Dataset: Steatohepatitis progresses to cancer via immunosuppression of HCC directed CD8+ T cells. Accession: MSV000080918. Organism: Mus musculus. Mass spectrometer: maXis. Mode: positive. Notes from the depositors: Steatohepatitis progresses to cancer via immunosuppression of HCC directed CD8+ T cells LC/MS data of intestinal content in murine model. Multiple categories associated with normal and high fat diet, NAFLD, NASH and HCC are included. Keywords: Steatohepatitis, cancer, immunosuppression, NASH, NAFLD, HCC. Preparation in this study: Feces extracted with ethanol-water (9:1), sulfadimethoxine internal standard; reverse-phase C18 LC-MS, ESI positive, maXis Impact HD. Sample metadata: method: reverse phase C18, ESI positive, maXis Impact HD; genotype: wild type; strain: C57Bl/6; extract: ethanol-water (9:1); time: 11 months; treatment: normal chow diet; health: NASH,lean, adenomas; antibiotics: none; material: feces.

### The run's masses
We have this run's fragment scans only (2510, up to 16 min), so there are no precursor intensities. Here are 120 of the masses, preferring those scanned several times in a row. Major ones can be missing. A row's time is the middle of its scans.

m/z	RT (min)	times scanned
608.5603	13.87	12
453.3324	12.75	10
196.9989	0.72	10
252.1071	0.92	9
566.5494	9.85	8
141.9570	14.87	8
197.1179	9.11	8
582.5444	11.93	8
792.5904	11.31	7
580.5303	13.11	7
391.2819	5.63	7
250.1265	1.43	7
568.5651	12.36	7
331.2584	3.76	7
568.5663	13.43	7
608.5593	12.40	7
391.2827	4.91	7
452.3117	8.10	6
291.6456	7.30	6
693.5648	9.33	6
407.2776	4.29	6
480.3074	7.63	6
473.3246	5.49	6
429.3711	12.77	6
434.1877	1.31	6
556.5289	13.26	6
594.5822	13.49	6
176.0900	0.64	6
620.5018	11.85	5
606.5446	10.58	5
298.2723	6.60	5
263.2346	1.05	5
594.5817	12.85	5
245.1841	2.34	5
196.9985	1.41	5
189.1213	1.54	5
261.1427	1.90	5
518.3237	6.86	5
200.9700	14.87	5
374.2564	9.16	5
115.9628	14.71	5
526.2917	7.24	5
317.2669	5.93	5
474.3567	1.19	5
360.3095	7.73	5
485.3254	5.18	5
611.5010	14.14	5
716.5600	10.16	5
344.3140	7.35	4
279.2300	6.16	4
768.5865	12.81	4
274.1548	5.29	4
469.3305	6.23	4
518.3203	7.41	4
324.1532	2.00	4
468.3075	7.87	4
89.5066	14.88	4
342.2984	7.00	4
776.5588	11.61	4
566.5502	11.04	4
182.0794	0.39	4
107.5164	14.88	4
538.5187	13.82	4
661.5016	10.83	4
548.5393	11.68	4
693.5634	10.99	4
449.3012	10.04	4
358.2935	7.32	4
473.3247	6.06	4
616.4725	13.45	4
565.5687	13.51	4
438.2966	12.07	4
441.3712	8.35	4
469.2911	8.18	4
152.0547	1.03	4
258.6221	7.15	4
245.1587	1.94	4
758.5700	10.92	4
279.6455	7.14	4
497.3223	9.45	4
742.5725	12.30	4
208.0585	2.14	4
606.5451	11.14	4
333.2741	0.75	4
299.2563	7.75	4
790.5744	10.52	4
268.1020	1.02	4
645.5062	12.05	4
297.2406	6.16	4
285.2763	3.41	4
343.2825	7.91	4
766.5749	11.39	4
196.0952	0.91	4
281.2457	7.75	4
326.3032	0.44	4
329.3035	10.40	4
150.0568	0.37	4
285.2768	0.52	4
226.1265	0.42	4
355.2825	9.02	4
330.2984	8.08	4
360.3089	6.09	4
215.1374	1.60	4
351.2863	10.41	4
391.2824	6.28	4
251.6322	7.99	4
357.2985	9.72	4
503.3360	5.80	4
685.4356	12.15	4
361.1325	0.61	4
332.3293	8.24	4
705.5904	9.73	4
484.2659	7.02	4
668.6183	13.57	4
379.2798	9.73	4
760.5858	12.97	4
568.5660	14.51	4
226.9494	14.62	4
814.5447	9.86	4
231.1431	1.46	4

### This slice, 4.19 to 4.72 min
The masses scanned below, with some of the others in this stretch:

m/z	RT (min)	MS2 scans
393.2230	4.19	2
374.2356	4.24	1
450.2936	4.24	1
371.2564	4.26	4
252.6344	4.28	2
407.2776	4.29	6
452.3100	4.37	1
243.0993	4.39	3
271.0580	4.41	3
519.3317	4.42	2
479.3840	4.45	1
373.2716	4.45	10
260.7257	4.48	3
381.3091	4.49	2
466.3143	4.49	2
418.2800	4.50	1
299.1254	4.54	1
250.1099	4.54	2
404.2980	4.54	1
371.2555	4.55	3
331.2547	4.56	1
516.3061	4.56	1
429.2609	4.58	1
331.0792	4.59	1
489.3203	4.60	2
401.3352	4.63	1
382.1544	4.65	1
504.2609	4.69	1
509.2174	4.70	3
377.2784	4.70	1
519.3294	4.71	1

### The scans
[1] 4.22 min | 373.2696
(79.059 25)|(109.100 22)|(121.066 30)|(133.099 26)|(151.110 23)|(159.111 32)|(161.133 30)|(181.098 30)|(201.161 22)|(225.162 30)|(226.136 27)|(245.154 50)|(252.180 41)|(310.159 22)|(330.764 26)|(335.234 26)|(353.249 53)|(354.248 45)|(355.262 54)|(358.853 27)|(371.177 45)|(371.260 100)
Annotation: Composition C24H37O3+; not identified further. This scan alone may not settle the call.

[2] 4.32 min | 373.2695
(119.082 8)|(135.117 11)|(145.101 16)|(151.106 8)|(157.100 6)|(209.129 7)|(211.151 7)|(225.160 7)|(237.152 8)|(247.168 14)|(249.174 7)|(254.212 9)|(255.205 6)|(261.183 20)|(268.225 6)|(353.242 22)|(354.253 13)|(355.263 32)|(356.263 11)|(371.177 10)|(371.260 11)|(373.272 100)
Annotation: Composition C24H37O3+; not identified further. This scan alone may not settle the call.

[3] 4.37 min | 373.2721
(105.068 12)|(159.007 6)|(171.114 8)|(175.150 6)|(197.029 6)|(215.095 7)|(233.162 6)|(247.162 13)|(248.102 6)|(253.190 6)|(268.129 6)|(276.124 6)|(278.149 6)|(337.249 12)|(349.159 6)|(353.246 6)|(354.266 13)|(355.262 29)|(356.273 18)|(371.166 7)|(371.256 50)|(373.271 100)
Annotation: Precursor loses H2O to 355.262, 2 H2O to 337.249. Fragment formulas: 355.262 C24H35O2+, 337.249 C24H33O+, 105.068 C8H9+. Tentative composition C24H37O3+.

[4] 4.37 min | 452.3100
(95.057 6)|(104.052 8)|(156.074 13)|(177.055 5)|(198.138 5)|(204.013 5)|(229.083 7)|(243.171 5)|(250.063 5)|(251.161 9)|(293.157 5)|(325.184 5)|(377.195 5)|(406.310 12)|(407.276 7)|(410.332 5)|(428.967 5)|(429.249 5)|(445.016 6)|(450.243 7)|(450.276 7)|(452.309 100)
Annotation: Tentative composition C24H42N3O5+. This scan alone may not settle the call.

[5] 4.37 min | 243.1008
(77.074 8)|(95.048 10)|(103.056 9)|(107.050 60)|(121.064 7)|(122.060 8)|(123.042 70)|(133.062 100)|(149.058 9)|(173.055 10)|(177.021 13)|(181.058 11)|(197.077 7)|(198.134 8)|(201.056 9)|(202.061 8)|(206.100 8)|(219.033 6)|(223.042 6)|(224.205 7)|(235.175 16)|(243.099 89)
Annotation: Fragment formulas: 133.062 C9H9O+, 123.042 C7H7O2+, 107.050 C7H7O+, 95.048 C6H7O+. Ion C15H15O3+, likely [M+H]+ of C15H14O3; structure open.
Possible structures for C15H14O3 [M+H]+ (probability): Equol, Oc1ccc(C2COc3cc(O)ccc3C2)cc1 0.10; 7,4'-Dihydroxyflavan, Oc1ccc(C2CCc3ccc(O)cc3O2)cc1 0.06; 2-[(4-hydroxyphenyl)methyl]-2,3-dihydro-1-benzofuran-6-ol, Oc1ccc(CC2Cc3ccc(O)cc3O2)cc1 0.03; not listed 0.81

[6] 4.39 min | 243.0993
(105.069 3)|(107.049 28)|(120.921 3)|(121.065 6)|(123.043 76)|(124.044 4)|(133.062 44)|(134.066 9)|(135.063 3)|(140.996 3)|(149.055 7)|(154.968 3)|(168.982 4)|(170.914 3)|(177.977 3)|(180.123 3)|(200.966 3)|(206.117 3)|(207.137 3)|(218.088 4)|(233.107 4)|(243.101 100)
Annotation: Ion C15H15O3+, likely [M+H]+ of C15H14O3; structure open. This scan alone may not settle the call.
Possible structures for C15H14O3 [M+H]+ (probability): Equol, Oc1ccc(C2COc3cc(O)ccc3C2)cc1 0.18; 4-(3,4-dihydro-2H-chromen-3-yl)benzene-1,3-diol, Oc1ccc(C2COc3ccccc3C2)c(O)c1 0.07; 2-(3-hydroxyphenyl)-3,4-dihydro-2H-chromen-7-ol, Oc1cccc(C2CCc3ccc(O)cc3O2)c1 0.03; not listed 0.72

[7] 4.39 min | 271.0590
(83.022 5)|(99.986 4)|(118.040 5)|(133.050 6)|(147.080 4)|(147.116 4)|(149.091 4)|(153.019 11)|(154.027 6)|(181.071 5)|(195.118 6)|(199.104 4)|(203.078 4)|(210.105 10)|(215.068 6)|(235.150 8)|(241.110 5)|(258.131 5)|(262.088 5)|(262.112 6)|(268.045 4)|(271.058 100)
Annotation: Tentative composition C15H11O5+.

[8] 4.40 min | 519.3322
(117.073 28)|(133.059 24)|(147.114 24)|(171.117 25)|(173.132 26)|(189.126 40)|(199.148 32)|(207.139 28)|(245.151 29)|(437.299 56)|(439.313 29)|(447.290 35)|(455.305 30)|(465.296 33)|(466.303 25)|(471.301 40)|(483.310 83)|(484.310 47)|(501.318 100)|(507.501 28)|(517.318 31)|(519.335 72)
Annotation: Precursor loses H2O to 501.318, 2 H2O to 483.310, 3 H2O to 465.296.

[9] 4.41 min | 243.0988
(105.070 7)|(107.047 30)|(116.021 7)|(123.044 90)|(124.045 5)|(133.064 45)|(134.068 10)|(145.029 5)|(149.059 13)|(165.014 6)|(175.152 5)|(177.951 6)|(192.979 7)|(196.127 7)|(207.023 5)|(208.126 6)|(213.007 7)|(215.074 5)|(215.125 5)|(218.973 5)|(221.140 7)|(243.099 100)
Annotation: Ion C15H15O3+, likely [M+H]+ of C15H14O3; structure open. This scan alone may not settle the call.
Possible structures for C15H14O3 [M+H]+ (probability): Equol, Oc1ccc(C2COc3cc(O)ccc3C2)cc1 0.18; 4-(3,4-dihydro-2H-chromen-3-yl)benzene-1,3-diol, Oc1ccc(C2COc3ccccc3C2)c(O)c1 0.07; 2-(3-hydroxyphenyl)-3,4-dihydro-2H-chromen-7-ol, Oc1cccc(C2CCc3ccc(O)cc3O2)c1 0.03; not listed 0.72

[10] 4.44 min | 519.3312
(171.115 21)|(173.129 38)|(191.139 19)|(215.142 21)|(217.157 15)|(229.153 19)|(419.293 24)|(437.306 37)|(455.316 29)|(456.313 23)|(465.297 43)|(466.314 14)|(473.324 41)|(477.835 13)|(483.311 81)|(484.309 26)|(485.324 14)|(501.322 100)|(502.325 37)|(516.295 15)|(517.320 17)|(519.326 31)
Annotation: Precursor loses H2O to 501.322, 2 H2O to 483.311, CH2O2 to 473.324, 3 H2O to 465.297.

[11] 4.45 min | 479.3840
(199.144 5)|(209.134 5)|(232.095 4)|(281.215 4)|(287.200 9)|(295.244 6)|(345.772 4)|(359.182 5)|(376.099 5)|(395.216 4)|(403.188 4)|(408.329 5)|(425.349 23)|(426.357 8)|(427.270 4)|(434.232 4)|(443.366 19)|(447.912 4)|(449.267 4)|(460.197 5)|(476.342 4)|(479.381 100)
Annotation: Precursor loses 3 H2O to 425.349. Assigned product ions: 425.349 C28H45N2O+, 232.095 C13H14NO3+, 199.144 C10H19N2O2+. [M+H]+ of C28H50N2O4; a weak lead is Putrescine-CA, CC(CCC(=O)NCCCCN)C1CCC2C3C(O)CC4CC(O)CCC4(C)C3CC(O)C12C or something close to it.

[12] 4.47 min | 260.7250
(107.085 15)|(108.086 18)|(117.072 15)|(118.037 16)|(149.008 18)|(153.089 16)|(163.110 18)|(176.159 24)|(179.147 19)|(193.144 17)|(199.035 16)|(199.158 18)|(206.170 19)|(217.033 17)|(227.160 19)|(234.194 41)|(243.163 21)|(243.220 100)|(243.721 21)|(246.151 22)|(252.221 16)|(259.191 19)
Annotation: Unknown.

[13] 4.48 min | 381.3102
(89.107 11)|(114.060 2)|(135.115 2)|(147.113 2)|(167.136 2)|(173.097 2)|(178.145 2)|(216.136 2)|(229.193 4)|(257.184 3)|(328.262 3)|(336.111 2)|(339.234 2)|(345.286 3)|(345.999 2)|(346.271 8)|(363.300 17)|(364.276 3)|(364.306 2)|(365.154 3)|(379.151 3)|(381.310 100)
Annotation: Precursor loses H2O to 363.300, H2O + NH3 to 346.271, 2 H2O to 345.286. Tentative composition C22H41N2O3+. This scan alone may not settle the call.

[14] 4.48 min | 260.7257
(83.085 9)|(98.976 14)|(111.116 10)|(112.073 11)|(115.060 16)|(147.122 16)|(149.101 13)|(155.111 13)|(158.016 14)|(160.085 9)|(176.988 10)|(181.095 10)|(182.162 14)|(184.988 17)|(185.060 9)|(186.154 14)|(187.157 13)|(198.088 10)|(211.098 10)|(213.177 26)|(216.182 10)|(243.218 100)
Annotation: Unassigned.

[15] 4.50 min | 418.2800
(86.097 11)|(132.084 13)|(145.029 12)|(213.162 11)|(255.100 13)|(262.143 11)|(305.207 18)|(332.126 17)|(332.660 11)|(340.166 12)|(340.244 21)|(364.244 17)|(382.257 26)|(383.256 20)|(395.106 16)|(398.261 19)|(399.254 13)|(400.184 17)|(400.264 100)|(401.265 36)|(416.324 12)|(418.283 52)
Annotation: Precursor loses 2 H2O to 382.257. Small ions: 86.097 C5H12N+.

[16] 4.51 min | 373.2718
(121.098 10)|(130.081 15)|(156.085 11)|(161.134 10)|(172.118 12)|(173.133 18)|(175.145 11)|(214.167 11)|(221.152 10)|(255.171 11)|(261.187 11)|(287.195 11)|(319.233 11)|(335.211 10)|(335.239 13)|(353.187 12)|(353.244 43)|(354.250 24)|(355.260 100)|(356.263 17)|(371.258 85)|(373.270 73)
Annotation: Precursor loses H2O to 355.260. Composition C24H37O3+; not identified further.

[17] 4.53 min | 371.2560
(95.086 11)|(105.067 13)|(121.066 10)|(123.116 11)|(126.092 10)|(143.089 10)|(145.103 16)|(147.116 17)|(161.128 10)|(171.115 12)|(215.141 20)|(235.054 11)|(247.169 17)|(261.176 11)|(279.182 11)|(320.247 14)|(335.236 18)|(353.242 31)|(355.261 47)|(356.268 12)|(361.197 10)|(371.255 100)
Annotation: Precursor loses H2O to 353.242, 2 H2O to 335.236. Fragment formulas: 353.242 C24H33O2+, 335.236 C24H31O+, 215.141 C15H19O+, 147.116 C11H15+. Tentative composition C24H35O3+.

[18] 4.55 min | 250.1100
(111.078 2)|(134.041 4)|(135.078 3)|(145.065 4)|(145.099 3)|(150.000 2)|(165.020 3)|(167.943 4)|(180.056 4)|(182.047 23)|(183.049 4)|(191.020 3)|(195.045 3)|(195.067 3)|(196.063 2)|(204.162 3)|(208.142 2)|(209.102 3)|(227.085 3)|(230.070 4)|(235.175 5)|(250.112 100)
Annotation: Precursor loses C5H8 to 182.047. Tentatively N-(3-methylbut-2-enyl)-2-methylsulfanyl-7H-purin-6-amine, CSc1nc(NCC=C(C)C)c2[nH]cnc2n1 (C11H15N5S, [M+H]+). This scan alone may not settle the call.
Possible structures for C11H15N5S [M+H]+ (probability): N-(3-methylbut-2-enyl)-2-methylsulfanyl-7H-purin-6-amine, CSc1nc(NCC=C(C)C)c2[nH]cnc2n1 0.54; not listed 0.46

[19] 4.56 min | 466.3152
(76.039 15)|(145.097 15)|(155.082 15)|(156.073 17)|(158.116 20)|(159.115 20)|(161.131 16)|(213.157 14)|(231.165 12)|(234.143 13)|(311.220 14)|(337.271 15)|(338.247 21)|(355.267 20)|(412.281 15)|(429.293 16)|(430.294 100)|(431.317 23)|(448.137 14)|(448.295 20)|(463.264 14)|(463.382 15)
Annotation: Precursor loses 2 H2O to 430.294, 3 H2O to 412.281, C5H7NO3 to 337.271. Peaks explained: 430.294 C26H40NO4+, 338.247 C23H32NO+, 159.115 C12H15+. Tentative composition C26H44NO6+.

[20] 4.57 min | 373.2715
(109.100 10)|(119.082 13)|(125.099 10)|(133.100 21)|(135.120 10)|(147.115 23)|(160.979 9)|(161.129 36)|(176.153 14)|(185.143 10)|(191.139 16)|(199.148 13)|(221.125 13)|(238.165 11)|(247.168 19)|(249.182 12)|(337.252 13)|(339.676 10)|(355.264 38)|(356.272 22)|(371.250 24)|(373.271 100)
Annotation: Precursor loses 2 H2O to 337.252.

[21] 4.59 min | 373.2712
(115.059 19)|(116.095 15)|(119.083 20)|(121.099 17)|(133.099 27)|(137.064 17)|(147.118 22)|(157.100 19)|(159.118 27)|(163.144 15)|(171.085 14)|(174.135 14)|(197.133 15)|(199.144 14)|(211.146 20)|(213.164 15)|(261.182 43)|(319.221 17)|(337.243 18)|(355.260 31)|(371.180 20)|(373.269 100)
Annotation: Precursor loses H2O to 355.260. Peaks explained: 355.260 C24H35O2+, 261.182 C17H25O2+. Composition C24H37O3+; not identified further.

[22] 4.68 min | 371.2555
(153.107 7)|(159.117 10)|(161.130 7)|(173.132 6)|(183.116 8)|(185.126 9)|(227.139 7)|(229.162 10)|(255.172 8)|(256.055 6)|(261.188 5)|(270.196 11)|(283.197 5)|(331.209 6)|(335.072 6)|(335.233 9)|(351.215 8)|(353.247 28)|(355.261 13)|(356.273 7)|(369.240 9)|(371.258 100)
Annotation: Precursor loses 2 H2O to 335.233. Assigned ions: 353.247 C24H33O2+, 335.233 C24H31O+, 255.172 C18H23O+, 183.116 C14H15+, 161.130 C12H17+, 159.117 C12H15+. Tentative composition C24H35O3+.

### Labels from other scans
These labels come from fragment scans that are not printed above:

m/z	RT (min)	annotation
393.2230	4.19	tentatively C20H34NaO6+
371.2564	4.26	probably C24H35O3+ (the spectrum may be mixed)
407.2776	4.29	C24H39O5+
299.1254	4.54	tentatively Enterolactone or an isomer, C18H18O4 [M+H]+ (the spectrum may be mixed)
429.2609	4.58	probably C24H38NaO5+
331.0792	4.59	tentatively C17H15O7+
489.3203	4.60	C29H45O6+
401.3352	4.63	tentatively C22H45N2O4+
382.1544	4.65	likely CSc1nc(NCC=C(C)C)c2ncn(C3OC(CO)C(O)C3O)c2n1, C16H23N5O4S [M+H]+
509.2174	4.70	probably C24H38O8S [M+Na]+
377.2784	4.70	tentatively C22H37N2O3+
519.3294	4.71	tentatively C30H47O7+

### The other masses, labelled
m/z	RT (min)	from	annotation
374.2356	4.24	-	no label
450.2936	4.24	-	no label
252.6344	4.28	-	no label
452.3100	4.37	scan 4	tentatively C24H42N3O5+
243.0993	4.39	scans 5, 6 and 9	probably C15H14O3 [M+H]+
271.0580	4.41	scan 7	tentatively C15H11O5+
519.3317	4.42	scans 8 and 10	no label
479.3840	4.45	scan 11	tentatively Putrescine-CA or an isomer, C28H50N2O4 [M+H]+
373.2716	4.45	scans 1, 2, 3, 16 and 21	probably C24H37O3+
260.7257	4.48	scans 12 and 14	no label
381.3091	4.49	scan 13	tentatively C22H41N2O3+
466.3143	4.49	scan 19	tentatively C26H44NO6+
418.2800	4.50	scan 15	no label
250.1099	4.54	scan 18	tentatively N-(3-methylbut-2-enyl)-2-methylsulfanyl-7H-purin-6-amine, C11H15N5S [M+H]+
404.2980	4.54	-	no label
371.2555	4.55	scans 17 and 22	tentatively C24H35O3+
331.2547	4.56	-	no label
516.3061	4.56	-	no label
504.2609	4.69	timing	probably [M+NH4]+ of the molecule that gives 509.2174 (C24H38O8S)

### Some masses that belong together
- At 4.70 min, 2 masses probably come from one molecule, C24H38O8S: 509.2174 [M+Na]+ and 504.2609 [M+NH4]+.